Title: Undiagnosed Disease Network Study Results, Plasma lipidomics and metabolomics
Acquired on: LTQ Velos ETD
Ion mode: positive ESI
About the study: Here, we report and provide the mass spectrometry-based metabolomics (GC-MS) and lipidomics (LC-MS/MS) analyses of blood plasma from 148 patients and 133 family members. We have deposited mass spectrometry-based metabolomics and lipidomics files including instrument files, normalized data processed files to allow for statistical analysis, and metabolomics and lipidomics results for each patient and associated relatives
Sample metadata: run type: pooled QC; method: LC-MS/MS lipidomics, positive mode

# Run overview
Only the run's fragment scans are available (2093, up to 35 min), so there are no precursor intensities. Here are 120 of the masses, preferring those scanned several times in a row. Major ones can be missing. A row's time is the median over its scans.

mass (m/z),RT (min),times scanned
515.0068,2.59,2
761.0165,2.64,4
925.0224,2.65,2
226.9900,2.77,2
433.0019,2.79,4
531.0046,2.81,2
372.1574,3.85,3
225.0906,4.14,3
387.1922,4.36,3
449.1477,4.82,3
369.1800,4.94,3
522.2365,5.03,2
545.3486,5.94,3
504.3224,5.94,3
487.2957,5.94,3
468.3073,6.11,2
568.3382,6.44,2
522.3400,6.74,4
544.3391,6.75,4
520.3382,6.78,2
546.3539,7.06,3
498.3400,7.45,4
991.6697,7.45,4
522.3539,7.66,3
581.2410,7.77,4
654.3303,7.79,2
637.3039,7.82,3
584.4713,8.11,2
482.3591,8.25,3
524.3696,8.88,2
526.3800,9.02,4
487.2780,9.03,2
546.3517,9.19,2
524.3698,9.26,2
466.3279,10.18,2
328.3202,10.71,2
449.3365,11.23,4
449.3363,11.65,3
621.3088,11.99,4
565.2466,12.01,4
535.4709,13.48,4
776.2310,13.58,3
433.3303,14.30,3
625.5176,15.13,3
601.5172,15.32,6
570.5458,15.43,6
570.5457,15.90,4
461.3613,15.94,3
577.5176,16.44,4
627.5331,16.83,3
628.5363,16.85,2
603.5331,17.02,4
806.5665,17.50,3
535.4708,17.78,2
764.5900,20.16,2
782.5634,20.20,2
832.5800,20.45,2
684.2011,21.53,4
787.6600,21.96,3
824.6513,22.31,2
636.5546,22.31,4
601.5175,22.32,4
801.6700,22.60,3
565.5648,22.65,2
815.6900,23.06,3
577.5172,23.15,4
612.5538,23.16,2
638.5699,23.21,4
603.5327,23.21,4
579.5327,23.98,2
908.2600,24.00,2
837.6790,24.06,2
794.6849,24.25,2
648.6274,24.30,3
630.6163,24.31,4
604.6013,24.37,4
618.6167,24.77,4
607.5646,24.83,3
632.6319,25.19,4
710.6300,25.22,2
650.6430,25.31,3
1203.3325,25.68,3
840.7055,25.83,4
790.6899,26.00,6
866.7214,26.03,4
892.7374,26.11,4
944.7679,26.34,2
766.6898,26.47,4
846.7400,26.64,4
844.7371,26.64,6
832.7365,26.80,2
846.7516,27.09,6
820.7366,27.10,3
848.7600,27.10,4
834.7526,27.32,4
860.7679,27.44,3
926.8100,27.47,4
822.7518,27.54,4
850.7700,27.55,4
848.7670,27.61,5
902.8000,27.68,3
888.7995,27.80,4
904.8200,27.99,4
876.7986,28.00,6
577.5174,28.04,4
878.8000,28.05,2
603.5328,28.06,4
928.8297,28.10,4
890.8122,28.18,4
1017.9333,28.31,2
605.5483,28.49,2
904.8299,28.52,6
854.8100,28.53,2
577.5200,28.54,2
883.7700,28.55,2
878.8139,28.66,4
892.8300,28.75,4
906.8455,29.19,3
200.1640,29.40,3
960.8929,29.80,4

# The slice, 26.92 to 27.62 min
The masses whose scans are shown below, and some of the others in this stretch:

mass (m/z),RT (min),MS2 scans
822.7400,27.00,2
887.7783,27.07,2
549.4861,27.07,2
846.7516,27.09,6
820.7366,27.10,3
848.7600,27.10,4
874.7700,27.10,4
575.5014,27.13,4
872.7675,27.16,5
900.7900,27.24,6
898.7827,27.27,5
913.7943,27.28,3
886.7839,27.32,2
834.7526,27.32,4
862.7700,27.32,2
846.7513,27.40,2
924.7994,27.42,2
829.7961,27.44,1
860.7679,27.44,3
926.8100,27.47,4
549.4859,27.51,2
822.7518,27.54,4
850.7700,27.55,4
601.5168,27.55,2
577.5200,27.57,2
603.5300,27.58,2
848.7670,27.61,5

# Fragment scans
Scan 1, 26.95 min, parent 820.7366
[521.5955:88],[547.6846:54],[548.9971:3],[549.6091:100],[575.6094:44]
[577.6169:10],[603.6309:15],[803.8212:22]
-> Tentative composition C51H98NO6+. A better scan would help confirm this.

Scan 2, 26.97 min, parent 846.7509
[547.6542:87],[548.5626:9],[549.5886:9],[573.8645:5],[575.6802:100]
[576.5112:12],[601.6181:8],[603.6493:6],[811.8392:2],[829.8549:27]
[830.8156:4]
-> Tentative composition C53H100NO6+. A better scan would help confirm this. Much of the strong signal is not assigned to this ion.

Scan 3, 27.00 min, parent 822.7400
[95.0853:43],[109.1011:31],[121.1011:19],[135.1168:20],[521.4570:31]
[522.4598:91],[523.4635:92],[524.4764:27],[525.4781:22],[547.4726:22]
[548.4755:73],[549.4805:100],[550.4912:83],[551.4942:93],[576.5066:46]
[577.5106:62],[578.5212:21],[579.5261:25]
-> Tentative composition C51H98NO6+. The selected precursor is its M+2 isotope peak.

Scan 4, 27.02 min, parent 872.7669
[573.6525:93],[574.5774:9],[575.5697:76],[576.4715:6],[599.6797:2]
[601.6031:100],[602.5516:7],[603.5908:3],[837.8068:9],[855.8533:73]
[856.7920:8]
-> The ion is C55H102NO6+. A better scan would help confirm this.

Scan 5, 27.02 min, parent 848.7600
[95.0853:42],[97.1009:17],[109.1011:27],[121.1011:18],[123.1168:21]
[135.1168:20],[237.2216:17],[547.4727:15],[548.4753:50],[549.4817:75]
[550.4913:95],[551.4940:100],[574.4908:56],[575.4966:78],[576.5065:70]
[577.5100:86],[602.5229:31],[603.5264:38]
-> Tentative composition C53H100NO6+. The selected precursor is its M+2 isotope peak.

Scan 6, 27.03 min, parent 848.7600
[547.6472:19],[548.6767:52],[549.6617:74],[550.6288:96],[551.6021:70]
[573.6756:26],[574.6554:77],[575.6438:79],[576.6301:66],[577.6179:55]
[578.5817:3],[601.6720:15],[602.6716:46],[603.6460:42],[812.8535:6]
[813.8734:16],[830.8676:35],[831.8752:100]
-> The ion is C53H100NO6+. The selected precursor is its M+2 isotope peak.

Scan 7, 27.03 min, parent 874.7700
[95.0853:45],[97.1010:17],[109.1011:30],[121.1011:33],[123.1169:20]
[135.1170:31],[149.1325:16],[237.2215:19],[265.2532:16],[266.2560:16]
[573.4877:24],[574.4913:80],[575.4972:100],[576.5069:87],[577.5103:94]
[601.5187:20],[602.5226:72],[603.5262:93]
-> Fragments with one fitting formula: 149.1325 C11H17+, 135.1170 C10H15+, 123.1169 C9H15+, 121.1011 C9H13+, 109.1011 C8H13+, 97.1010 C7H13+, 95.0853 C7H11+. No confident formula. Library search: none.

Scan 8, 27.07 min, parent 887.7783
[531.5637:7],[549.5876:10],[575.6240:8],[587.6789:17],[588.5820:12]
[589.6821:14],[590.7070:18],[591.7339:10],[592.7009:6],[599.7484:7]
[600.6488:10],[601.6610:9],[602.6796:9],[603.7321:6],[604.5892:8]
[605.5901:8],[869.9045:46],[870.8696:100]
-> Tentative composition C55H103N2O6+. This ion alone may not settle the call.

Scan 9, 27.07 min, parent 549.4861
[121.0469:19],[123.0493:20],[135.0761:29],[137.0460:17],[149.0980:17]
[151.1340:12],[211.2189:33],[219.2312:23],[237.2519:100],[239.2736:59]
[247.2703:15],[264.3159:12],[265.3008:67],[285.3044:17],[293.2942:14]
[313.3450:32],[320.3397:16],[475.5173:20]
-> Tentative composition C35H65O4+. Much of the strong signal is not assigned to this ion.

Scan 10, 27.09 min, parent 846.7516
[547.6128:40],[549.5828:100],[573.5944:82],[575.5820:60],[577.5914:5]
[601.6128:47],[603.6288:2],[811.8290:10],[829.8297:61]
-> The ion is C53H100NO6+. A better scan would help confirm this.

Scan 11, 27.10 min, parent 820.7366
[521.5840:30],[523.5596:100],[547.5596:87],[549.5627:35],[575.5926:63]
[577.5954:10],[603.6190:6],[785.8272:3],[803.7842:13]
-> The ion is C51H98NO6+. A better scan would help confirm this. Much of the strong signal is not assigned to this ion.

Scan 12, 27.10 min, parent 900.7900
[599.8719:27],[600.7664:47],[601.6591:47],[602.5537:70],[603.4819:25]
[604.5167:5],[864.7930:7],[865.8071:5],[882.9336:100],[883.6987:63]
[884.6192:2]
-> Tentative composition C57H104NO6+. The selected precursor is its M+2 isotope peak.

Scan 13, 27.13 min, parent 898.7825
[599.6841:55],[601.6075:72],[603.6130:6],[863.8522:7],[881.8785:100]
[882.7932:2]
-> Tentative composition C57H104NO6+. A better scan would help confirm this.

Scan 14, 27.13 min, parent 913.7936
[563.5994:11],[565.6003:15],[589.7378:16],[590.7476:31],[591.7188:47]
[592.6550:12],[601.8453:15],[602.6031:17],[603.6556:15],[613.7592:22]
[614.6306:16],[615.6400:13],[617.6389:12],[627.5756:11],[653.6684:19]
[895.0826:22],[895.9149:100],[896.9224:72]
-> Tentative composition C57H105N2O6+. This ion alone may not settle the call.

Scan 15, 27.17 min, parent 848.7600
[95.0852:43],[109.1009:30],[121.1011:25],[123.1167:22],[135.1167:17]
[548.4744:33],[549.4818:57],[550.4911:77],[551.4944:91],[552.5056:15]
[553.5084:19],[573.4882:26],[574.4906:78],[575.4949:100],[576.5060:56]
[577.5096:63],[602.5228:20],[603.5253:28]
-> The ion is C53H100NO6+. The selected precursor is its M+2 isotope peak.

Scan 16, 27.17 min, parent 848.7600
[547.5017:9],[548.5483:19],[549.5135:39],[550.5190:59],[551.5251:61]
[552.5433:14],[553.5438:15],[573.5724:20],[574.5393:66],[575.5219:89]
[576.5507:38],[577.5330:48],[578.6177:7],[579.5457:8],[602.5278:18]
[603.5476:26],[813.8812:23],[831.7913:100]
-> Tentative composition C53H100NO6+. The selected precursor is its M+2 isotope peak.

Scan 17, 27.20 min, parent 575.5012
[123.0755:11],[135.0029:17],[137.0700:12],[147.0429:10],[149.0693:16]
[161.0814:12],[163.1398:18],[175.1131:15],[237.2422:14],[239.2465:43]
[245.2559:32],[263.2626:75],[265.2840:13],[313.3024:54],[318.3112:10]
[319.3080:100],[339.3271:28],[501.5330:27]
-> The ion is C37H67O4+. A better scan would help confirm this. Much of the strong signal is not assigned to this ion.

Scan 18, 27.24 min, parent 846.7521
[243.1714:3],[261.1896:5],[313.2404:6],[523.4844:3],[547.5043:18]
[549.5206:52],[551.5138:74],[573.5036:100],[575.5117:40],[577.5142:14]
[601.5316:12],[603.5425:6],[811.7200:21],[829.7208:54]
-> Tentative composition C53H100NO6+.

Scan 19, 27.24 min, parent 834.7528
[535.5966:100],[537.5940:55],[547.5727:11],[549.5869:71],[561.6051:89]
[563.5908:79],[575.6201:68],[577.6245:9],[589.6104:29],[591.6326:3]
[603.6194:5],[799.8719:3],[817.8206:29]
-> The ion is C52H100NO6+. A better scan would help confirm this.

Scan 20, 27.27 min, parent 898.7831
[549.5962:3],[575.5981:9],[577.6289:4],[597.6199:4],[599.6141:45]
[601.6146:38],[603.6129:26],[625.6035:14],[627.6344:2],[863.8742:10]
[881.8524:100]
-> Tentative composition C57H104NO6+. A better scan would help confirm this.

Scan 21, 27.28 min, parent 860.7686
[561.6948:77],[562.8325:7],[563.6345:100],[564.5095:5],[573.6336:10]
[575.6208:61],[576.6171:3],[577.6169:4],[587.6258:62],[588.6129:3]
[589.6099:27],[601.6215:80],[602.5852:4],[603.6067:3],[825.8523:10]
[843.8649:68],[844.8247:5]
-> Tentative composition C54H102NO6+.

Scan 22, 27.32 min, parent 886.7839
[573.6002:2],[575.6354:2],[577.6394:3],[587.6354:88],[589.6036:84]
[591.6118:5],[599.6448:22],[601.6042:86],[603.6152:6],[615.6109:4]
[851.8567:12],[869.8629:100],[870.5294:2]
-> The ion is C56H104NO6+. A better scan would help confirm this.

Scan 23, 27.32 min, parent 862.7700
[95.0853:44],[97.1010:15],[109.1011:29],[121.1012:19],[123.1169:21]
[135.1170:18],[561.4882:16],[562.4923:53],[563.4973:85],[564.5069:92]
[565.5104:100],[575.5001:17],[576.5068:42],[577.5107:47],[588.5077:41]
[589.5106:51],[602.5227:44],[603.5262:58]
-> Fragments with one fitting formula: 135.1170 C10H15+, 123.1169 C9H15+, 121.1012 C9H13+, 109.1011 C8H13+, 97.1010 C7H13+, 95.0853 C7H11+. No confident formula. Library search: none.

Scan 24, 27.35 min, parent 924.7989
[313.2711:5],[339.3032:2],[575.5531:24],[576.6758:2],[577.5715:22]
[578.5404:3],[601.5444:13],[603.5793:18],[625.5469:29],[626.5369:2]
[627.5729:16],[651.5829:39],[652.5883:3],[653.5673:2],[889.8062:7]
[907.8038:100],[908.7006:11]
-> Tentative composition C59H106NO6+.

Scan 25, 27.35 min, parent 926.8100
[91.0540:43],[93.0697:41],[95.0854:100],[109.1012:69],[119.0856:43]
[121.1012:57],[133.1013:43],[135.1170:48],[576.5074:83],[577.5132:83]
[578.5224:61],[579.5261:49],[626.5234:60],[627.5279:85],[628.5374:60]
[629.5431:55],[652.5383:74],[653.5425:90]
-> Fragments with one fitting formula: 135.1170 C10H15+, 133.1013 C10H13+, 121.1012 C9H13+, 119.0856 C9H11+, 109.1012 C8H13+, 95.0854 C7H11+, 93.0697 C7H9+, 91.0540 C7H7+. Commonly read as 91.0540 (benzyl or tropylium), though other structures fit. No confident formula. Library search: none.

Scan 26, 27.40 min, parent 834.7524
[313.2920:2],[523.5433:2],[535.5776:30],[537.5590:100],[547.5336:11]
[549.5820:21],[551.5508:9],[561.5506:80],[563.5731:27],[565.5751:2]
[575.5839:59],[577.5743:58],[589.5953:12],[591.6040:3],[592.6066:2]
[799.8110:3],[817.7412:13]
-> The ion is C52H100NO6+. A better scan would help confirm this.

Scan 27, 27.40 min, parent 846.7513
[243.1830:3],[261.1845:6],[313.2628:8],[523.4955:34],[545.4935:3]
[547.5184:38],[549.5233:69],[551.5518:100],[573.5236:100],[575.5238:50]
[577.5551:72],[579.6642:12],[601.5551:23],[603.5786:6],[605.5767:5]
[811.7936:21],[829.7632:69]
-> The ion is C53H100NO6+. A better scan would help confirm this. (p = 0.97).
Assigned peaks: 261.1845 C17H25O2+; 549.5233 C36H69O3+; 573.5236 C38H69O3+; 575.5238 C34H71O6+; 577.5551 C38H73O3+; 601.5551 C40H73O3+

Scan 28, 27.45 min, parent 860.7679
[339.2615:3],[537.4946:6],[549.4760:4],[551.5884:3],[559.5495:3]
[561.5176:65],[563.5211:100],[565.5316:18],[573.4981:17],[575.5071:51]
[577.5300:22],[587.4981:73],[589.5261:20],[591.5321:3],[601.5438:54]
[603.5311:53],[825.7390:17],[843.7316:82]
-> The ion is C54H102NO6+.

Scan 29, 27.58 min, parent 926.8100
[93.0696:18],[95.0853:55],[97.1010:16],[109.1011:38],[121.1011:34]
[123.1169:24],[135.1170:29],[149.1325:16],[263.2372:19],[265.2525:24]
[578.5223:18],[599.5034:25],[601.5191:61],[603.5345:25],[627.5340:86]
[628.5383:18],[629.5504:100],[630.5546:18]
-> Tentative composition C59H108NO6+.
Assigned peaks: 93.0696 C7H9+; 95.0853 C7H11+; 97.1010 C7H13+; 109.1011 C8H13+; 121.1011 C9H13+; 123.1169 C9H15+; 135.1170 C10H15+; 149.1325 C11H17+; 263.2372 C18H31O+; 265.2525 C18H33O+; 599.5034 C39H67O4+; 601.5191 C39H69O4+; 603.5345 C39H71O4+; 627.5340 C41H71O4+; 629.5504 C41H73O4+

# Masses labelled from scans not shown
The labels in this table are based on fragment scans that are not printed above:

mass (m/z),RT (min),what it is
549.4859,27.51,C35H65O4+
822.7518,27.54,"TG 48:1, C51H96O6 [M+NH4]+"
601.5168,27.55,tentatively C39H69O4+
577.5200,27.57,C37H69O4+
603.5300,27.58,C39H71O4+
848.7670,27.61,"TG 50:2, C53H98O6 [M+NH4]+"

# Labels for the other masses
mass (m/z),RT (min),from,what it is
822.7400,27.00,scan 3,perhaps an isotope peak of C51H98NO6+
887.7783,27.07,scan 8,tentatively C55H103N2O6+
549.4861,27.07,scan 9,tentatively C35H65O4+ (the spectrum may be mixed)
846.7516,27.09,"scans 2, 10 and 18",tentatively C53H100NO6+ (the spectrum may be mixed)
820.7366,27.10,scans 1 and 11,tentatively C51H98NO6+
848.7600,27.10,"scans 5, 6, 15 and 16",perhaps an isotope peak of C53H100NO6+
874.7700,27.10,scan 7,no label
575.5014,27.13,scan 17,probably C37H67O4+ (the spectrum may be mixed)
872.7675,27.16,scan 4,probably C55H102NO6+
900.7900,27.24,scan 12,perhaps an isotope peak of C57H104NO6+
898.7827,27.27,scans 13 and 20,tentatively C57H104NO6+
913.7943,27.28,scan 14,tentatively C57H105N2O6+
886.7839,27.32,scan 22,probably C56H104NO6+
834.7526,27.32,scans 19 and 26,probably C52H100NO6+
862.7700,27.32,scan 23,no label
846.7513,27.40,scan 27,probably C53H100NO6+
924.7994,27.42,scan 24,tentatively C59H106NO6+
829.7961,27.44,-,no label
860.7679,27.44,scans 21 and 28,tentatively C54H102NO6+
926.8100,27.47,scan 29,tentatively C59H108NO6+
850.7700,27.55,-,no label